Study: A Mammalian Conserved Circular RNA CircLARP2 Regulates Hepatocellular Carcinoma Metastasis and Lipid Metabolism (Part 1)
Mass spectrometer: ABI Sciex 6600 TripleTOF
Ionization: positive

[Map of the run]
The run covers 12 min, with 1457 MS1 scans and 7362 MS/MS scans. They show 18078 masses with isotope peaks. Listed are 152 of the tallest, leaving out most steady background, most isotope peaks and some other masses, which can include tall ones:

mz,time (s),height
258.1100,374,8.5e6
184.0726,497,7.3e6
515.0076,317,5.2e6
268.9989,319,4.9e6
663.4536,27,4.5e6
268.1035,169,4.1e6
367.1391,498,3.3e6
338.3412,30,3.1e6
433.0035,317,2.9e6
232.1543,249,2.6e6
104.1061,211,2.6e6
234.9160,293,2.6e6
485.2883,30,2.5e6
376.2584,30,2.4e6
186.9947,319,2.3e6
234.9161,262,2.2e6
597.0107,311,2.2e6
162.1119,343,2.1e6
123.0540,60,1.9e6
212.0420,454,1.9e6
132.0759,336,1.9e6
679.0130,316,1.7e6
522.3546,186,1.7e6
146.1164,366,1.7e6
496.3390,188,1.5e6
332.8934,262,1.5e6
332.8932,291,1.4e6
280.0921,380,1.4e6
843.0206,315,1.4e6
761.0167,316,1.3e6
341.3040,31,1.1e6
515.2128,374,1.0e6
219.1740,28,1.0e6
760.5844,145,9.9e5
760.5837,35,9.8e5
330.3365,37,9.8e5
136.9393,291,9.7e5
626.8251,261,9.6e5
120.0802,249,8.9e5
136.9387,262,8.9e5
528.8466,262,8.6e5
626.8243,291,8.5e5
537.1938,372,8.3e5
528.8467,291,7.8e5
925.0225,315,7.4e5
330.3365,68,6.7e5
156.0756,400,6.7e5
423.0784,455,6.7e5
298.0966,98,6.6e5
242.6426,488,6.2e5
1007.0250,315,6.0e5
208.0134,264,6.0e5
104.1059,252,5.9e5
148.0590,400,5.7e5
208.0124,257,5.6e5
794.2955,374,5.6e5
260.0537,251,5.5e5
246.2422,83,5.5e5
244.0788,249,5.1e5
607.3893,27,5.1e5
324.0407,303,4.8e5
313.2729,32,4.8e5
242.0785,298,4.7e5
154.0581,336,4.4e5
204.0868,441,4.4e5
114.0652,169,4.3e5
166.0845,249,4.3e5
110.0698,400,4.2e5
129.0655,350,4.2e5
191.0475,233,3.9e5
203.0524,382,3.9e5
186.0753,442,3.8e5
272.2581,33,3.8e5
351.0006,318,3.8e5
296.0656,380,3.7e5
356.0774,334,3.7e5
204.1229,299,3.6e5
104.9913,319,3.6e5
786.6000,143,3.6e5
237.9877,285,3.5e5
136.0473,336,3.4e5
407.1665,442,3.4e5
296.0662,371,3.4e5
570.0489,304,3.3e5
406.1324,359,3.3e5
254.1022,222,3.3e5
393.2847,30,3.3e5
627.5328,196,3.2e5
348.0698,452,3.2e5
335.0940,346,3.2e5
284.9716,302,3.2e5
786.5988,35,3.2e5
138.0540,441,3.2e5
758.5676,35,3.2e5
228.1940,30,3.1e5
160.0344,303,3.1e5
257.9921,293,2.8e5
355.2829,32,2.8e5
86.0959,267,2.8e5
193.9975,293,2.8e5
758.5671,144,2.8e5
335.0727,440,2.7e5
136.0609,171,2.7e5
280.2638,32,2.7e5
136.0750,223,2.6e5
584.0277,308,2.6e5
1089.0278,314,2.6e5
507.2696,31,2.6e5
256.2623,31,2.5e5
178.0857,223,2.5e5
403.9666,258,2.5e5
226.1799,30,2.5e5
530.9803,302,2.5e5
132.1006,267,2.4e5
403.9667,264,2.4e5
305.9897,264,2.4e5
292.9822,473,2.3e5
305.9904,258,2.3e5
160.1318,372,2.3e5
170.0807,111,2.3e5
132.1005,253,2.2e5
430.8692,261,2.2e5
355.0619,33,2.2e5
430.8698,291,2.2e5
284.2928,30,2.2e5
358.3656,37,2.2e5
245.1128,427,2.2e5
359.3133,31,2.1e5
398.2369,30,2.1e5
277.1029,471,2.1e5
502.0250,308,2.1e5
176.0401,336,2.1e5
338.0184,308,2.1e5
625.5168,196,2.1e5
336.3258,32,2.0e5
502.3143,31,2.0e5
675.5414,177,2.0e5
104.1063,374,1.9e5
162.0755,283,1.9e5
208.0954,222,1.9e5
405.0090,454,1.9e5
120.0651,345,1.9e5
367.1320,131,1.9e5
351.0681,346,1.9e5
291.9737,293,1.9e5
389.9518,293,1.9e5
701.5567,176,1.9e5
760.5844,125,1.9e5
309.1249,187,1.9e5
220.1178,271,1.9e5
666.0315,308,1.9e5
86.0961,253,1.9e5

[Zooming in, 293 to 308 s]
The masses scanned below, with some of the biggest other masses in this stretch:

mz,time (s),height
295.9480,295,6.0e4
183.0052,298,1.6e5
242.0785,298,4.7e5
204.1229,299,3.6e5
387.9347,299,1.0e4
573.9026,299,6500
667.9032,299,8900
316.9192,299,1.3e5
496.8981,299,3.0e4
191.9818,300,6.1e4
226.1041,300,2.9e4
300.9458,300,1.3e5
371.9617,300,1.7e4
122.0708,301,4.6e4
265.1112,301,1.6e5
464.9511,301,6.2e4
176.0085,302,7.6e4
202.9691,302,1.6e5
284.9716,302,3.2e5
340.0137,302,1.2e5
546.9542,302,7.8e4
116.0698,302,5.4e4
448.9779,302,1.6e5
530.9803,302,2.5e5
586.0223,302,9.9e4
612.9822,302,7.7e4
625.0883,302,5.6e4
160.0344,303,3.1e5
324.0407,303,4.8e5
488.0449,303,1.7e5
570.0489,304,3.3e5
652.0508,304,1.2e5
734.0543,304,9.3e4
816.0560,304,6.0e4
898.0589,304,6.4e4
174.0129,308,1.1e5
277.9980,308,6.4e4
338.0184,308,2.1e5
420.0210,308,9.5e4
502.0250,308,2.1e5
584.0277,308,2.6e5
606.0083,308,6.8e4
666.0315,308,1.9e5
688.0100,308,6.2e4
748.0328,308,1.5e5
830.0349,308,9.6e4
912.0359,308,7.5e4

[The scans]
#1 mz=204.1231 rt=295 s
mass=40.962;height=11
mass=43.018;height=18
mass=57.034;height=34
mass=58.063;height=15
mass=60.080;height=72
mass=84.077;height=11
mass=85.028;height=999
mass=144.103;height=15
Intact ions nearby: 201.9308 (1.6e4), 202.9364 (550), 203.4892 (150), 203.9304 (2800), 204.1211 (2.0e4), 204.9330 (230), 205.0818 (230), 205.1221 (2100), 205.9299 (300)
Putatively Acetylcarnitine (C9H17NO4, [M+H]+): CC(=O)OC(CC(=O)[O-])C[N+](C)(C)C Lipid shorthand: CAR 2:0.
Fragment ions: m/z 57.034 C3H5O+ (C6H13NO3 lost); m/z 60.080 C3H10N+ protonated trimethylamine; m/z 85.028 C4H5O2+ acylcarnitine marker; m/z 144.103 C7H14NO2+ (C2H4O2 lost)

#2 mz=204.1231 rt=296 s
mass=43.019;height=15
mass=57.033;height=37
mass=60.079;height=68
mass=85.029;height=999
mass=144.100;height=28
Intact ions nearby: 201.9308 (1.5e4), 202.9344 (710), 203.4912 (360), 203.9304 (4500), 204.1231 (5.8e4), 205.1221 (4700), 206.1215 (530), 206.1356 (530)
The ion is C9H18NO4+.
Fragment ions: m/z 85.029 C4H5O2+ (C5H13NO2 lost)

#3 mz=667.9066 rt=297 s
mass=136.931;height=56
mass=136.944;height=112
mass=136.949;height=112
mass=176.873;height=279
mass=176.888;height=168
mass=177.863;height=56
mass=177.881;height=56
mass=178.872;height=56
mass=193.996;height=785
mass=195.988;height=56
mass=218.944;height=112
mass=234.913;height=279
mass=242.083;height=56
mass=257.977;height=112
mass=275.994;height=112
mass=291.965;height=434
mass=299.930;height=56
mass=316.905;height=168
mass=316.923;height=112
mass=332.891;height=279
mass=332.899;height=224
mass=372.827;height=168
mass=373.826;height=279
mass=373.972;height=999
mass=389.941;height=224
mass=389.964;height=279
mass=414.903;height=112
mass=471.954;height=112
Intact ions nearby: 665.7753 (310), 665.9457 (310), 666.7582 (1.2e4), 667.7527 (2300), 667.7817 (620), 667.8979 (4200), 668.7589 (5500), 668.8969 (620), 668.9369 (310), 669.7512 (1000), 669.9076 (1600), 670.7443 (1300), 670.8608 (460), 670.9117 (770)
Likely inorganic or metal-containing ion.

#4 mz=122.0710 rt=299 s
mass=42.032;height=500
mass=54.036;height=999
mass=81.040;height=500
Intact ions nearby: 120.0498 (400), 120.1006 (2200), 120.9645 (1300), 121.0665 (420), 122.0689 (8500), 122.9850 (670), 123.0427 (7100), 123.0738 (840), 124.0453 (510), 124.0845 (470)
The ion is C6H8N3+. This scan alone may not settle the call. Some main peaks are unassigned, so the spectrum may be mixed.

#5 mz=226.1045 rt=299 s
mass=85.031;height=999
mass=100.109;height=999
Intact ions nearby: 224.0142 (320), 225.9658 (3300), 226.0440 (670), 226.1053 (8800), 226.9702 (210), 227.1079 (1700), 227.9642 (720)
Comes out with scan 1, and the two masses fit one molecule, C9H17NO4, as [M+H]+ there and [M+Na]+ here. So this ion is probably C9H17NNaO4+.

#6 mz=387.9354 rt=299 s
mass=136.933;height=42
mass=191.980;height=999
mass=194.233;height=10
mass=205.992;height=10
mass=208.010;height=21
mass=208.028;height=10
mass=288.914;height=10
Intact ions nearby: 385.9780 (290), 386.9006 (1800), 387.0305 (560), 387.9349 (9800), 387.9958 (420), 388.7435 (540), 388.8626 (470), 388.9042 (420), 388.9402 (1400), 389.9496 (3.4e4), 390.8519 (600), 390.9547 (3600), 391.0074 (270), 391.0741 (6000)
Likely inorganic or metal-containing ion.

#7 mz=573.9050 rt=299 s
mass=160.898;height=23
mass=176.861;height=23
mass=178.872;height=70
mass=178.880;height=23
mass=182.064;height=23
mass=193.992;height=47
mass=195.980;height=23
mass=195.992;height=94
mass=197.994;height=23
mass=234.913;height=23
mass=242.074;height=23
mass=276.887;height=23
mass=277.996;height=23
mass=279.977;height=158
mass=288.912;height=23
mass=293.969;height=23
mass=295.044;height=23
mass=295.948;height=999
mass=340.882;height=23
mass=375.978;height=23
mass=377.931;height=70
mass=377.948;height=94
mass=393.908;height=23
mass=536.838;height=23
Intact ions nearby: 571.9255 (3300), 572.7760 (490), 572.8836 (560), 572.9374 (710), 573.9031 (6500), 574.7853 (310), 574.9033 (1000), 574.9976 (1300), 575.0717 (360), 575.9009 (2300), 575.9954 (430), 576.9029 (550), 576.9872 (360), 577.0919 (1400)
Likely inorganic or metal-containing ion.

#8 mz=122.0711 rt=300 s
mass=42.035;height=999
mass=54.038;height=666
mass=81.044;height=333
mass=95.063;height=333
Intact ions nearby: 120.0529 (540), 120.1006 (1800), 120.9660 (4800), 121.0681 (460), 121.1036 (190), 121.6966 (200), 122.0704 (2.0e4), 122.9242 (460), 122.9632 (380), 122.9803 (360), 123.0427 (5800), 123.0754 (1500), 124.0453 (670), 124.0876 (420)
The ion is C6H8N3+.
Fragment ions: m/z 42.035 C2H4N+ (C4H4N2 lost); m/z 81.044 C4H5N2+ (C2H3N lost)

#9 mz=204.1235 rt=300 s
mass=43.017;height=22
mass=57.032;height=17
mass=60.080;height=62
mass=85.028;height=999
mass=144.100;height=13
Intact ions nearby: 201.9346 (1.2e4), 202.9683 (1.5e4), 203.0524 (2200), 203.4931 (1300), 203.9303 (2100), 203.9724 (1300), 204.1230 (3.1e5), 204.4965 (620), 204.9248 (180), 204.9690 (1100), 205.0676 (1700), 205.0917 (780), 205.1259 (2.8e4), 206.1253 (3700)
Neutral formula C9H17NO4 ([M+H]+); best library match Acetylcarnitine, SMILES CC(=O)OC(CC(=O)[O-])C[N+](C)(C)C. Shorthand CAR 2:0.
Fragment ions: m/z 43.017 C2H3O+ (C7H15NO3 lost); m/z 57.032 C3H5O+ (C6H13NO3 lost); m/z 60.080 C3H10N+ protonated trimethylamine; m/z 85.028 C4H5O2+ acylcarnitine marker

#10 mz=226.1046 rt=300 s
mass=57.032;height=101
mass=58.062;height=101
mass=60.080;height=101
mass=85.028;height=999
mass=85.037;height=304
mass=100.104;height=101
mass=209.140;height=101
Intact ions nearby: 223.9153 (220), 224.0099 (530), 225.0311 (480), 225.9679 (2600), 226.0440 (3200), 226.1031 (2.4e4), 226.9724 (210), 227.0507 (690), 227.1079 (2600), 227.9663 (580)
Elutes with scan 1, and the two masses fit one molecule, C9H17NO4, as [M+H]+ there and [M+Na]+ here. [M+Na]+ of C9H17NO4, probably Acetylcarnitine, CC(=O)OC(CC(=O)O)C[N+](C)(C)C. Likely class: Carboxylic acids and derivatives. Another ion of the same compound would help confirm this.
Fragment ions: m/z 57.032 C3H5O+ (C6H12NNaO3 lost); m/z 60.080 C3H10N+ protonated trimethylamine

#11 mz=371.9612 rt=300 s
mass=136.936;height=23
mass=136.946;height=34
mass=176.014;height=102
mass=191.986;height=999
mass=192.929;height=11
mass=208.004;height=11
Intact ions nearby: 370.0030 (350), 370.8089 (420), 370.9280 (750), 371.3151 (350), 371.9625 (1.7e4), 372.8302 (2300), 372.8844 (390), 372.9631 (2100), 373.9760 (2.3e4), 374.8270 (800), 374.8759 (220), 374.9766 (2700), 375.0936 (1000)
Likely inorganic or metal-containing ion.

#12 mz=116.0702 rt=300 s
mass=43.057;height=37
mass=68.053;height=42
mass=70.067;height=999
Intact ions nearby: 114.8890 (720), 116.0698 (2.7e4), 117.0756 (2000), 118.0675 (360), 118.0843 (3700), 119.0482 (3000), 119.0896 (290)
The ion is C5H10NO2+.

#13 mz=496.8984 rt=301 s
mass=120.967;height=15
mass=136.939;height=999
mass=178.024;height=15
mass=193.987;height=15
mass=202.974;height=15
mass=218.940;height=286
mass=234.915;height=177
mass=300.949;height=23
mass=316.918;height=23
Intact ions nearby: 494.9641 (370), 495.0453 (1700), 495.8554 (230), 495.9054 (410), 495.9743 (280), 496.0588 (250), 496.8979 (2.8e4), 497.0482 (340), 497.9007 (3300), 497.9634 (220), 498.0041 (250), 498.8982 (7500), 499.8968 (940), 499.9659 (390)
Likely inorganic or metal-containing ion.

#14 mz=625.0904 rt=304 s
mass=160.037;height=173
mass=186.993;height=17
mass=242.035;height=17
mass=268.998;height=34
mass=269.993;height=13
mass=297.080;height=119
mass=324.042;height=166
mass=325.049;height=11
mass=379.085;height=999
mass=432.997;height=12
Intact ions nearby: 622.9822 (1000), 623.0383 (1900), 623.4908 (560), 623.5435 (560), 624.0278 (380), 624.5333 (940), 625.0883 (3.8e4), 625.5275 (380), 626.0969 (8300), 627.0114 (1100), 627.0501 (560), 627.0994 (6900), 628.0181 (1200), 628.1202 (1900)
Tentative formulas, best first: C21H26N2O18P+ 0.15.

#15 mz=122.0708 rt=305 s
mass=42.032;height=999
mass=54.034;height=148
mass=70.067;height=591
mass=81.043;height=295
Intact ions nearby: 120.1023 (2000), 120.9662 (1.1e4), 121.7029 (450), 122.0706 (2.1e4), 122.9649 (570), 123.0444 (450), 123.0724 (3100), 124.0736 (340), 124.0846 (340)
The ion is C6H8N3+. Some main peaks are unassigned, so the spectrum may be mixed.

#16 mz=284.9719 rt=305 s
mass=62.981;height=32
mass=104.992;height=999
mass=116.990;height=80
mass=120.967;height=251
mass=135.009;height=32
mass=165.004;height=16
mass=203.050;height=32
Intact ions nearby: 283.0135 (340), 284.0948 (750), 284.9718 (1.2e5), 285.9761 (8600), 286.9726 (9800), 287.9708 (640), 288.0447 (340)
Likely salt cluster ion: C4H9O8PNa3+. This scan alone may not settle the call.

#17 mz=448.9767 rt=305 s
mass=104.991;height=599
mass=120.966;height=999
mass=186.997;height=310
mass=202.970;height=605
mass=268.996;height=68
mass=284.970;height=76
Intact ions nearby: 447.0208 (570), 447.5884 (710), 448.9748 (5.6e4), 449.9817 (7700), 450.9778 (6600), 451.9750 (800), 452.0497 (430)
Likely inorganic or metal-containing ion.

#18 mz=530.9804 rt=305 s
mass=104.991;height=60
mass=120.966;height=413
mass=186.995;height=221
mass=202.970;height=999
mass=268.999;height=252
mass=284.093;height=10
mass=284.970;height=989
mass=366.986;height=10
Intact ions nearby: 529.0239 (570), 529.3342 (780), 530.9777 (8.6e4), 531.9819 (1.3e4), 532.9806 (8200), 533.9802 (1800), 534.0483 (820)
Likely inorganic or metal-containing ion.

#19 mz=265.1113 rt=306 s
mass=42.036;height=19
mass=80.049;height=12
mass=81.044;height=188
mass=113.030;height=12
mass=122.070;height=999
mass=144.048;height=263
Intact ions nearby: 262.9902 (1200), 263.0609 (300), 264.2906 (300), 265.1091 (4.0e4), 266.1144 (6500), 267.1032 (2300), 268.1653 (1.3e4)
Putatively Thiamine (C12H17N4OS, [M]+): Cc1ncc(C[n+]2csc(CCO)c2C)c(=N)[nH]1. Class: Diazines.
Fragment ions: m/z 80.049 C5H6N+ (C7H11N3OS lost); m/z 81.044 C4H5N2+ (C8H12N2OS lost); m/z 122.070 C6H8N3+ (*Cc1cnc(C)[nH]c1=N); m/z 144.048 C6H10NOS+ (C6H7N3 lost)

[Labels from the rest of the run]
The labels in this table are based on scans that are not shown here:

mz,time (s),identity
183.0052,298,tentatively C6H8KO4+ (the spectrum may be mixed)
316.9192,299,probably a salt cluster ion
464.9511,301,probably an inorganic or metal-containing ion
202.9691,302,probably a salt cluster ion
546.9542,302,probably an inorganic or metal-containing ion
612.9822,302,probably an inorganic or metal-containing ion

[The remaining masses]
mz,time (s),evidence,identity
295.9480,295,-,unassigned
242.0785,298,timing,probably [M+K]+ of the molecule that gives 204.1229 (putatively Acetylcarnitine)
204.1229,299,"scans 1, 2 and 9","putatively Acetylcarnitine, C9H17NO4 [M+H]+"
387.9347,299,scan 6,probably an inorganic or metal-containing ion
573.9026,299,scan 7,probably an inorganic or metal-containing ion
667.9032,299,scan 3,probably an inorganic or metal-containing ion
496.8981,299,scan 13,probably an inorganic or metal-containing ion
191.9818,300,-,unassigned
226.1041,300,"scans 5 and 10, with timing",probably [M+Na]+ of the molecule that gives 204.1229 (putatively Acetylcarnitine)
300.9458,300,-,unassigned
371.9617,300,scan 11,probably an inorganic or metal-containing ion
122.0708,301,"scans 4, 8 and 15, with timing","C6H8N3+, probably an in-source fragment of the molecule that gives 265.1112 (putatively Thiamine)"
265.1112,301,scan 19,"putatively Thiamine, C12H17N4OS [M]+"
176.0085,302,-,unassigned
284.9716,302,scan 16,probably a salt cluster ion
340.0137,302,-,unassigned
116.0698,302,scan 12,probably C5H10NO2+
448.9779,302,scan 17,probably an inorganic or metal-containing ion
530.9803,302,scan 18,probably an inorganic or metal-containing ion
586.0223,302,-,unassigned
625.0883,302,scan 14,unassigned
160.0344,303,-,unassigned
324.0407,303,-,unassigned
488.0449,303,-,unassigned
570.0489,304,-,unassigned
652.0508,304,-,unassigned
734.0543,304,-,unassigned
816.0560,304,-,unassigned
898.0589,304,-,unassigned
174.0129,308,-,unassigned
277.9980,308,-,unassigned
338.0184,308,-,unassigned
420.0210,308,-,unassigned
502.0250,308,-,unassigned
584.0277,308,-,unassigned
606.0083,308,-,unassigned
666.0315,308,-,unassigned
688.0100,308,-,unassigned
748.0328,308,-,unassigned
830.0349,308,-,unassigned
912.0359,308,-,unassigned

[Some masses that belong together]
- At 299 s, 3 masses probably come from one molecule, putatively Acetylcarnitine (C9H17NO4): 204.1229 [M+H]+, 226.1041 [M+Na]+ and 242.0785 [M+K]+.
- At 301 s, 2 masses probably come from one molecule, putatively Thiamine (C12H17N4OS): 265.1112 [M]+ and 122.0708 fragment.